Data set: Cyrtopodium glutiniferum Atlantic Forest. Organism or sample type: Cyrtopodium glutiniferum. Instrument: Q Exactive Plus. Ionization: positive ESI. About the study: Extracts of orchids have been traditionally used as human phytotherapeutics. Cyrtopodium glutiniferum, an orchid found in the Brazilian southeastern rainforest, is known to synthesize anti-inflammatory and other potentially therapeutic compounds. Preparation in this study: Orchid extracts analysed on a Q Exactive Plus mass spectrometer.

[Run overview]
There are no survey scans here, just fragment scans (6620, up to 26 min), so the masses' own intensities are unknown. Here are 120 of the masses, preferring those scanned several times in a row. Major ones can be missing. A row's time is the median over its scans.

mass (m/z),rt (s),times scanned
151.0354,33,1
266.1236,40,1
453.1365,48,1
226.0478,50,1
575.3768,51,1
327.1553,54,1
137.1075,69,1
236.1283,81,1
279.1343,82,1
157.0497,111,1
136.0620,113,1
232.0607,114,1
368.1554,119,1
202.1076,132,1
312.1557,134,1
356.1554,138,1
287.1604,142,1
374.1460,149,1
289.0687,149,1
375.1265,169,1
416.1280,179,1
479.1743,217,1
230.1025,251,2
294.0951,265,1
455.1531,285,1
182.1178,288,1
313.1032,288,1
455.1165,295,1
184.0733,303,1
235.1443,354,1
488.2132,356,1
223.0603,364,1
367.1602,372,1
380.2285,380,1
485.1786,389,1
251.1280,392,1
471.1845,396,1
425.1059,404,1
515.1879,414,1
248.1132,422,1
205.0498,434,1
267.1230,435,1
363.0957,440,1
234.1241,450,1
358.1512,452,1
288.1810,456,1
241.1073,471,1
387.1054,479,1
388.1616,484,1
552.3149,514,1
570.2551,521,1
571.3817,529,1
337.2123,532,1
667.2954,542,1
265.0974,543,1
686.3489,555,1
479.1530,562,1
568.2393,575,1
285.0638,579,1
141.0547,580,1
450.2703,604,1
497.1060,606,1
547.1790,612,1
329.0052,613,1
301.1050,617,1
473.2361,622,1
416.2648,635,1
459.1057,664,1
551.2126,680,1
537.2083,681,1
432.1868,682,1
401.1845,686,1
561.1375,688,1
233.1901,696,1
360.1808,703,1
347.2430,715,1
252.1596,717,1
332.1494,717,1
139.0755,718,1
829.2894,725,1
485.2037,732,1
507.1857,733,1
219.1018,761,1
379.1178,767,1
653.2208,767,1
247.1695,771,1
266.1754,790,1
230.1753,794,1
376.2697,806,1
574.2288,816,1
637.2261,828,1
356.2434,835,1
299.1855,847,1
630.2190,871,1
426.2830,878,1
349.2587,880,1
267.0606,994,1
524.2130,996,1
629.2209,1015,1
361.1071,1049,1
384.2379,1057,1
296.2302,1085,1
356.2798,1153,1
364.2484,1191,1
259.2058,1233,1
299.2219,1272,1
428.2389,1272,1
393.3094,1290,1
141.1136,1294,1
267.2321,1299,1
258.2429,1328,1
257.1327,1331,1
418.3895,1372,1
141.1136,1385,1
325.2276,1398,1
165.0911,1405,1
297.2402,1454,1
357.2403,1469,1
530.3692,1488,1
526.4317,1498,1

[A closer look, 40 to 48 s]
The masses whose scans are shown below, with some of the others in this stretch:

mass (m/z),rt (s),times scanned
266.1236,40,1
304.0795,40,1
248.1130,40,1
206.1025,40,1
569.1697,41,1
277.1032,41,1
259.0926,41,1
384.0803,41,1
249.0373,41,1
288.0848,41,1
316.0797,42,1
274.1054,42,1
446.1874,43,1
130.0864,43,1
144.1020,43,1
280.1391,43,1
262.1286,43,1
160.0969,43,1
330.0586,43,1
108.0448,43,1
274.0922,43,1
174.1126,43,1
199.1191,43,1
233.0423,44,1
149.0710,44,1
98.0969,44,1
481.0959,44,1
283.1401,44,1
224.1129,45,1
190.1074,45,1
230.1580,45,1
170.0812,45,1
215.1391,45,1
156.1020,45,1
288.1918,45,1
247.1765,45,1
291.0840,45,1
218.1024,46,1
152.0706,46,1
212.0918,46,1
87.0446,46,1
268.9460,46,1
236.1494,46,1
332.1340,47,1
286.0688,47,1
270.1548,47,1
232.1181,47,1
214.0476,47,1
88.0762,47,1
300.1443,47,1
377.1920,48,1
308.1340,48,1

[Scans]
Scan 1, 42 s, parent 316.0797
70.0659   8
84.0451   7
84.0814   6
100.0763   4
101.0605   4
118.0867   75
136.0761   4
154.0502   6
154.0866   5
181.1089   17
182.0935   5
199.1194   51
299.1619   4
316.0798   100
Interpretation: Best ion formula, uncertain: C11H19KNO7+. Another ion of the same compound would help confirm this. (p = 0.74)

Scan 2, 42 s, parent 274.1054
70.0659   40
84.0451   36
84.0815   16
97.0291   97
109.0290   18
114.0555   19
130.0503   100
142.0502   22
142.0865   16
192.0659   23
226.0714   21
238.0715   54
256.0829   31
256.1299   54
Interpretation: C10H21KNO5+; most likely C10H21NO5 as [M+K]+. No structure assigned. Another ion of the same compound would help confirm this. (p = 0.82)

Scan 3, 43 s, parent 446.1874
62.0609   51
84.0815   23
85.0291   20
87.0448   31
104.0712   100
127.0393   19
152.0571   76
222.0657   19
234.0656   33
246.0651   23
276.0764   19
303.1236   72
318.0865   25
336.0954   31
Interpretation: Fragments with one fitting formula: 127.0393 C6H7O3+, 104.0712 C4H10NO2+, 87.0448 C4H7O2+, 85.0291 C4H5O2+, 84.0815 C5H10N+. Possible markers: 84.0815 (lysine or pipecolate immonium).

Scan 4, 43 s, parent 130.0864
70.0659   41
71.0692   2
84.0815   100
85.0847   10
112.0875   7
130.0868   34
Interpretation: C6H12NO2+; most likely C6H11NO2 as [M+H]+. No structure assigned. (p = 0.95). Class: Carboxylic acids and derivatives.
Structure candidates for C6H11NO2 [M+H]+, most likely first: Pipecolic acid, O=C(O)C1CCCCN1: 0.15; none of these: 0.85

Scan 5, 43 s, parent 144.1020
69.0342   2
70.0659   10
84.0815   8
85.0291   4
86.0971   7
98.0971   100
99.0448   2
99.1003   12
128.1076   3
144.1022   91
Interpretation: Composition C7H14NO2+; not identified further. (p = 1.00)

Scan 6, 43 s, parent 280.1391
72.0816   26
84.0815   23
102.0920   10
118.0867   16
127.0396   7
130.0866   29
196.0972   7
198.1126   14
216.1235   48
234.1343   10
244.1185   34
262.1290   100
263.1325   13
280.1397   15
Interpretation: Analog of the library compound (CC(C)(C)C(N)C(=O)OCC(=O)C(O)C(O)C(O)CO); mass difference -14.0157, -CH2. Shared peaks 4, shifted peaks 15. That gives C11H21NO7 ([M+H]+). The scaffold is a hypothesis.

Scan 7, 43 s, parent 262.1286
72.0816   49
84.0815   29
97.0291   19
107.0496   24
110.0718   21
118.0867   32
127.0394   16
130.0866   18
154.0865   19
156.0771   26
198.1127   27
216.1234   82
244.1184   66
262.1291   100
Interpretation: Comes out with scan 6, and the two masses fit one molecule, C11H21NO7, as [M+H]+ there and [M+H-H2O]+ here. That would make the ion C11H20NO6+.
Structure candidates for C11H21NO7 [M+H-H2O]+, most likely first: N-(1-Deoxy-1-fructosyl)valine, CC(C)C(NCC1(O)OC(CO)C(O)C1O)C(=O)O: 0.15; CC(C)C(NCC(=O)C(O)C(O)C(O)CO)C(=O)O: 0.10; N-(1-deoxy-fructopyranos-1-yl)-valine betaine, CC(C)C(NCC1(O)OCC(O)C(O)C1O)C(=O)O: 0.04; none of these: 0.71

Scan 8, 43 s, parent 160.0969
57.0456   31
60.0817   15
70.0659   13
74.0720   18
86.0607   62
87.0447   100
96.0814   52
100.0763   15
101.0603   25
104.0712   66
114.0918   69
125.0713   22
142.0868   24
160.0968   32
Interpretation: Composition C7H14NO3+; not identified further. (p = 1.00)

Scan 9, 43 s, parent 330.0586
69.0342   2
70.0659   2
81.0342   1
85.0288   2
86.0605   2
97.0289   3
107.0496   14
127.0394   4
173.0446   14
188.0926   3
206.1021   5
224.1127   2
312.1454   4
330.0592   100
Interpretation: Best ion formula, uncertain: C11H17KNO8+. Another ion of the same compound would help confirm this. (p = 0.90)

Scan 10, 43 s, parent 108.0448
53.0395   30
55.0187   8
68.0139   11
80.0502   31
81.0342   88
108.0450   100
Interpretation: Mass differences fit HCN to 81.0342, CO to 80.0502. Best ion formula, uncertain: C6H6NO+. (p = 0.86).
Structure candidates for C6H7NO2 [M+H-H2O]+, most likely first: 3-amino-4-hydroxycyclohexa-2,5-dien-1-one, NC1=CC(=O)C=CC1O: 0.17; 6-(hydroxymethyl)pyridin-3-ol, OCc1ccc(O)cn1: 0.07; 2-(hydroxymethyl)-3H-pyridin-4-one, O=C1C=CN=C(CO)C1: 0.05; none of these: 0.71

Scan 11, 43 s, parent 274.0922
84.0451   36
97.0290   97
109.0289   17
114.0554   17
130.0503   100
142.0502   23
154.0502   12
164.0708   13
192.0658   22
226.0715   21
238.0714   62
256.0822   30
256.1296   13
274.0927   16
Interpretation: Composition C11H16NO7+; not identified further. (p = 0.99). Class: Carboxylic acids and derivatives.
Structure candidates for C11H17NO8 [M+H-H2O]+, most likely first: N-Fructosyl pyroglutamate, O=C(O)C1CCC(=O)N1CC1(O)OC(CO)C(O)C1O: 0.12; O=C(O)C1CCC(=O)N1CC1(O)OCC(O)C(O)C1O: 0.07; O=C(CN1C(=O)CCC1C(=O)O)C(O)C(O)C(O)CO: 0.04; none of these: 0.77

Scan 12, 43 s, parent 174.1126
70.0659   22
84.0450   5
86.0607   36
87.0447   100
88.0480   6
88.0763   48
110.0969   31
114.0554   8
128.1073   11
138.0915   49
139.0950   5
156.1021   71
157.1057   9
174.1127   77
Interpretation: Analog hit: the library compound | CC(CO)NCCCC(=O)O | [M+H]+ | delta +12.0000 | +C. (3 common, 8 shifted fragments) Ion C8H16NO3+, neutral C8H15NO3. Treat the relationship as a lead only.

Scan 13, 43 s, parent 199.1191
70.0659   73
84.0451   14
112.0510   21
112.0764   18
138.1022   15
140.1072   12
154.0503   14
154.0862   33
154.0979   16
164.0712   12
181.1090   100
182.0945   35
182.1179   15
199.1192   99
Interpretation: Composition C8H15N4O2+; not identified further. (p = 0.96)

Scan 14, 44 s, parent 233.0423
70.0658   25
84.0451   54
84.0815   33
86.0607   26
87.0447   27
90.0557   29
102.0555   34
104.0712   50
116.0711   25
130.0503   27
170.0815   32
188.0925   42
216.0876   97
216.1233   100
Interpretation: Fragments with one fitting formula: 104.0712 C4H10NO2+, 102.0555 C4H8NO2+, 90.0557 C3H8NO2+, 84.0815 C5H10N+, 84.0451 C4H6NO+. Possible markers: 84.0815 (lysine or pipecolate immonium), 84.0451 (glutamate or glutamine fragment).

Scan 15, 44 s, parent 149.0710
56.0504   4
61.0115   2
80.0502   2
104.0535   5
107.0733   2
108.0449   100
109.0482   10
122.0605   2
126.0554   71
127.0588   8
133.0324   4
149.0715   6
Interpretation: Composition C8H9N2O+; not identified further. (p = 0.96)

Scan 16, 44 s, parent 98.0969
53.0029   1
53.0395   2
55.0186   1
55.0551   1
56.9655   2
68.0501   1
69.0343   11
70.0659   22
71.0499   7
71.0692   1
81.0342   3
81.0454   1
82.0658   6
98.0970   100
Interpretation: Mass differences fit C2H4 to 70.0659. C6H12N+; most likely C6H11N as [M+H]+. No structure assigned. (p = 0.75)

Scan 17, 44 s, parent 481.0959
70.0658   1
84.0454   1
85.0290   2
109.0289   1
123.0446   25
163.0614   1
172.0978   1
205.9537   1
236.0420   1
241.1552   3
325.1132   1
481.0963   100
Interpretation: C16H26KO14+; most likely C16H26O14 as [M+K]+. No structure assigned. Another ion of the same compound would help confirm this. (p = 0.91)

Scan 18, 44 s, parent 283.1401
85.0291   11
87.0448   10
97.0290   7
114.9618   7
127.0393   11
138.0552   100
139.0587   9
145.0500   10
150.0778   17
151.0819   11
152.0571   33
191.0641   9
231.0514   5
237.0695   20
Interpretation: Best ion formula, uncertain: C12H19N4O4+. (p = 0.69)

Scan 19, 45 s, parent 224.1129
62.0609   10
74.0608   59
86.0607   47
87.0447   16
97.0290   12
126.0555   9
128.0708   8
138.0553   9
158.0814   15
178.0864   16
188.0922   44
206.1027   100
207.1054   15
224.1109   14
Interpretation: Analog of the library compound (CC(NC(C=O)C(O)C(O)C(O)CO)C(O)O); mass difference -30.0106, -CH2O. 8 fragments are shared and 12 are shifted. That gives C8H17NO6 ([M+H]+). The scaffold is a hypothesis.

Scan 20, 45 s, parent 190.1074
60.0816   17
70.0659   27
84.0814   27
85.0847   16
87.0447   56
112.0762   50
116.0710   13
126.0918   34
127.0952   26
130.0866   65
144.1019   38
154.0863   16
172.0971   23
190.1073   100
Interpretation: Composition C8H16NO4+; not identified further. (p = 1.00)

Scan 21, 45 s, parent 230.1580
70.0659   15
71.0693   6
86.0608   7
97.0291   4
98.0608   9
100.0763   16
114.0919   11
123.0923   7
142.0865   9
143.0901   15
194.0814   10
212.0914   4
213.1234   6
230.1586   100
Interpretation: [M]+ of C11H21N2O3; best candidate, uncertain: Tmap, CC(C(=O)N1CCCC1C(=O)[O-])[N+](C)(C)C. (p = 0.60) Class: Carboxylic acids and derivatives. The selected precursor is its M+1 isotope peak.

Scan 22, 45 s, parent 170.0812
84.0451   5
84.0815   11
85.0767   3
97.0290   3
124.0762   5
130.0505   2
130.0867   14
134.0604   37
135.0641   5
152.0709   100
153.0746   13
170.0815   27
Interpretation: Composition C8H12NO3+; not identified further. (p = 1.00)

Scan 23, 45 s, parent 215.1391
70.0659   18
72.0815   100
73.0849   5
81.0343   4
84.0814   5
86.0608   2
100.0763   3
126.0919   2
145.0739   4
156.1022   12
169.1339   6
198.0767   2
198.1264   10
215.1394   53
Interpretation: C10H19N2O3+; most likely C10H18N2O3 as [M+H]+. No structure assigned. (p = 0.94) Class: Carboxylic acids and derivatives.

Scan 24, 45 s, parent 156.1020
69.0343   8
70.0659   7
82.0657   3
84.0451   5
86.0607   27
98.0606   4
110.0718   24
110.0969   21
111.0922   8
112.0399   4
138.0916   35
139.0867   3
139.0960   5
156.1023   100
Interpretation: Mass differences fit H2O to 138.0916, CH2O2 to 110.0969. C8H14NO2+; most likely C8H13NO2 as [M+H]+. No structure assigned. (p = 0.77)

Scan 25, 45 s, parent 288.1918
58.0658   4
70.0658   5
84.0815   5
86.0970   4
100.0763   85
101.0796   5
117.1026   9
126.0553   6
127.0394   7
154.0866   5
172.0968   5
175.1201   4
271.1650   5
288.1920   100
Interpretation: [M+H]+ of C13H25N3O4; best candidate, uncertain: N1-acetyl,N8-succinylspermidine, CC(=O)NCCCNCCCCNC(=O)CCC(=O)O. (p = 0.60).
Structure candidates for C13H25N3O4 [M+H]+, most likely first: N1-acetyl,N8-succinylspermidine, CC(=O)NCCCNCCCCNC(=O)CCC(=O)O: 0.60; none of these: 0.40

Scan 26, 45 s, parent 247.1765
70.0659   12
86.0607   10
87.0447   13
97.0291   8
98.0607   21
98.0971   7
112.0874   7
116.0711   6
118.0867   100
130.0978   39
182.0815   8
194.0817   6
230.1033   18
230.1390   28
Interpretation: Fragments with one fitting formula: 130.0978 C5H12N3O+, 118.0867 C5H12NO2+, 98.0607 C5H8NO+, 86.0607 C4H8NO+, 70.0659 C4H8N+. Tentative formulas, best first: C10H23N4O3+ 0.26.

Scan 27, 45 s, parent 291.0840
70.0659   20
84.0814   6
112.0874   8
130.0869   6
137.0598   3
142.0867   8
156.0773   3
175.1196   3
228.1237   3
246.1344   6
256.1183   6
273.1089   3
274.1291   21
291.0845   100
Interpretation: Fragments with one fitting formula: 156.0773 C6H10N3O2+, 142.0867 C7H12NO2+, 130.0869 C6H12NO2+, 112.0874 C5H10N3+, 84.0814 C5H10N+. Possible markers: 84.0814 (lysine or pipecolate immonium).

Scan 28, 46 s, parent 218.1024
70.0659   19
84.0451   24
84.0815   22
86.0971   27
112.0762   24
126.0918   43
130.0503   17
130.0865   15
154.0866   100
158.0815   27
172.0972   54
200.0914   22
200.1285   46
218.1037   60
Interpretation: C9H16NO5+; most likely C9H15NO5 as [M+H]+. No structure assigned. (p = 0.92) Class: Carboxylic acids and derivatives.

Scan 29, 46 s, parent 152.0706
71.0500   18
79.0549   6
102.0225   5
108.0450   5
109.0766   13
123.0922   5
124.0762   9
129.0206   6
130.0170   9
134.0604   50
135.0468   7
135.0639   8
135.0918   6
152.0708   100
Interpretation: Mass differences fit H2O to 134.0604, CO to 124.0762. C8H10NO2+; most likely C8H9NO2 as [M+H]+. No structure assigned. (p = 0.84)

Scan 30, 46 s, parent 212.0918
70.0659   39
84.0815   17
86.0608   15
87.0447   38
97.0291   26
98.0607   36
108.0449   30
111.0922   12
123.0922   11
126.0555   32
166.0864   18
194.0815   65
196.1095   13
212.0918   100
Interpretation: Composition C10H14NO4+; not identified further. (p = 1.00)

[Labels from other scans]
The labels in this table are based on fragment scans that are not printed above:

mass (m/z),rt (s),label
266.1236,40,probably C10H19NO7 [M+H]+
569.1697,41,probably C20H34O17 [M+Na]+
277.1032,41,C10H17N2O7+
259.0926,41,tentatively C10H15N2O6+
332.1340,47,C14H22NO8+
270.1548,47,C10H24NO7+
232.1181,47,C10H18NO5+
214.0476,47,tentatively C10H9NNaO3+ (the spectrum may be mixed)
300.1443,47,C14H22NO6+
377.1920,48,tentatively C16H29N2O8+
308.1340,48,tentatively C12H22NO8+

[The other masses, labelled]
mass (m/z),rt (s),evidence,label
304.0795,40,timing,probably [M+K]+ of the molecule that gives 266.1236 (C10H19NO7)
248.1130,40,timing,probably [M+H-H2O]+ of the molecule that gives 266.1236 (C10H19NO7)
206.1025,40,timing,probably [M+H-H2O]+ of the molecule that gives 224.1129 (C8H17NO6)
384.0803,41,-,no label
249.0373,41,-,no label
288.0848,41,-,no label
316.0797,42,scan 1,tentatively C11H19KNO7+
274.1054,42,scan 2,probably C10H21NO5 [M+K]+
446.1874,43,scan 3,no label
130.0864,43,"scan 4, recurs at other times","probably C6H11NO2 [M+H]+ (perhaps background, or a peak's tail)"
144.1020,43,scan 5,C7H14NO2+
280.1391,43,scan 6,probably C11H21NO7 [M+H]+
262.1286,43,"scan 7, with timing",probably [M+H-H2O]+ of the molecule that gives 280.1391 (C11H21NO7)
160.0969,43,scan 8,C7H14NO3+
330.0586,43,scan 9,tentatively C11H17KNO8+
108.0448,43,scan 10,tentatively C6H6NO+
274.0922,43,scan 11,C11H16NO7+
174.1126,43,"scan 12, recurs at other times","probably C8H15NO3 [M+H]+ (perhaps background, or a peak's tail)"
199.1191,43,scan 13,C8H15N4O2+
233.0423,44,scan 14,no label
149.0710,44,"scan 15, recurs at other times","C8H9N2O+ (perhaps background, or a peak's tail)"
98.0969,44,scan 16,probably C6H11N [M+H]+
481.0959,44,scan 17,probably C16H26O14 [M+K]+
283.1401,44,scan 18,tentatively C12H19N4O4+
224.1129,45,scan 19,probably C8H17NO6 [M+H]+
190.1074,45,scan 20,C8H16NO4+
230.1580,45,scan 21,perhaps an isotope peak of C11H21N2O3+
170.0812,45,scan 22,C8H12NO3+
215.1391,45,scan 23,probably C10H18N2O3 [M+H]+
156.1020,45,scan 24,probably C8H13NO2 [M+H]+
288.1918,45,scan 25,"tentatively N1-acetyl,N8-succinylspermidine, C13H25N3O4 [M+H]+"
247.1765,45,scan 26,no label
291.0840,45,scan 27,no label
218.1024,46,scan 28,probably C9H15NO5 [M+H]+
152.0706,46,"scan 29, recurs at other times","probably C8H9NO2 [M+H]+ (perhaps background, or a peak's tail)"
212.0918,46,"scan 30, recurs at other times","C10H14NO4+ (perhaps background, or a peak's tail)"
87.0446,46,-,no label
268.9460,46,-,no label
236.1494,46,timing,probably [M+H]+ of the molecule that gives 274.1054 (C10H21NO5)
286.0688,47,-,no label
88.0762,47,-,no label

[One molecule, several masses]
- At 40 s, 3 masses probably come from one molecule, C10H19NO7: 266.1236 [M+H]+, 304.0795 [M+K]+ and 248.1130 [M+H-H2O]+.
- At 42 s, 2 masses probably come from one molecule, C10H21NO5: 274.1054 [M+K]+ and 236.1494 [M+H]+.
- At 43 s, 2 masses probably come from one molecule, C11H21NO7: 280.1391 [M+H]+ and 262.1286 [M+H-H2O]+.
- At 45 s, 2 masses probably come from one molecule, C8H17NO6: 224.1129 [M+H]+ and 206.1025 [M+H-H2O]+.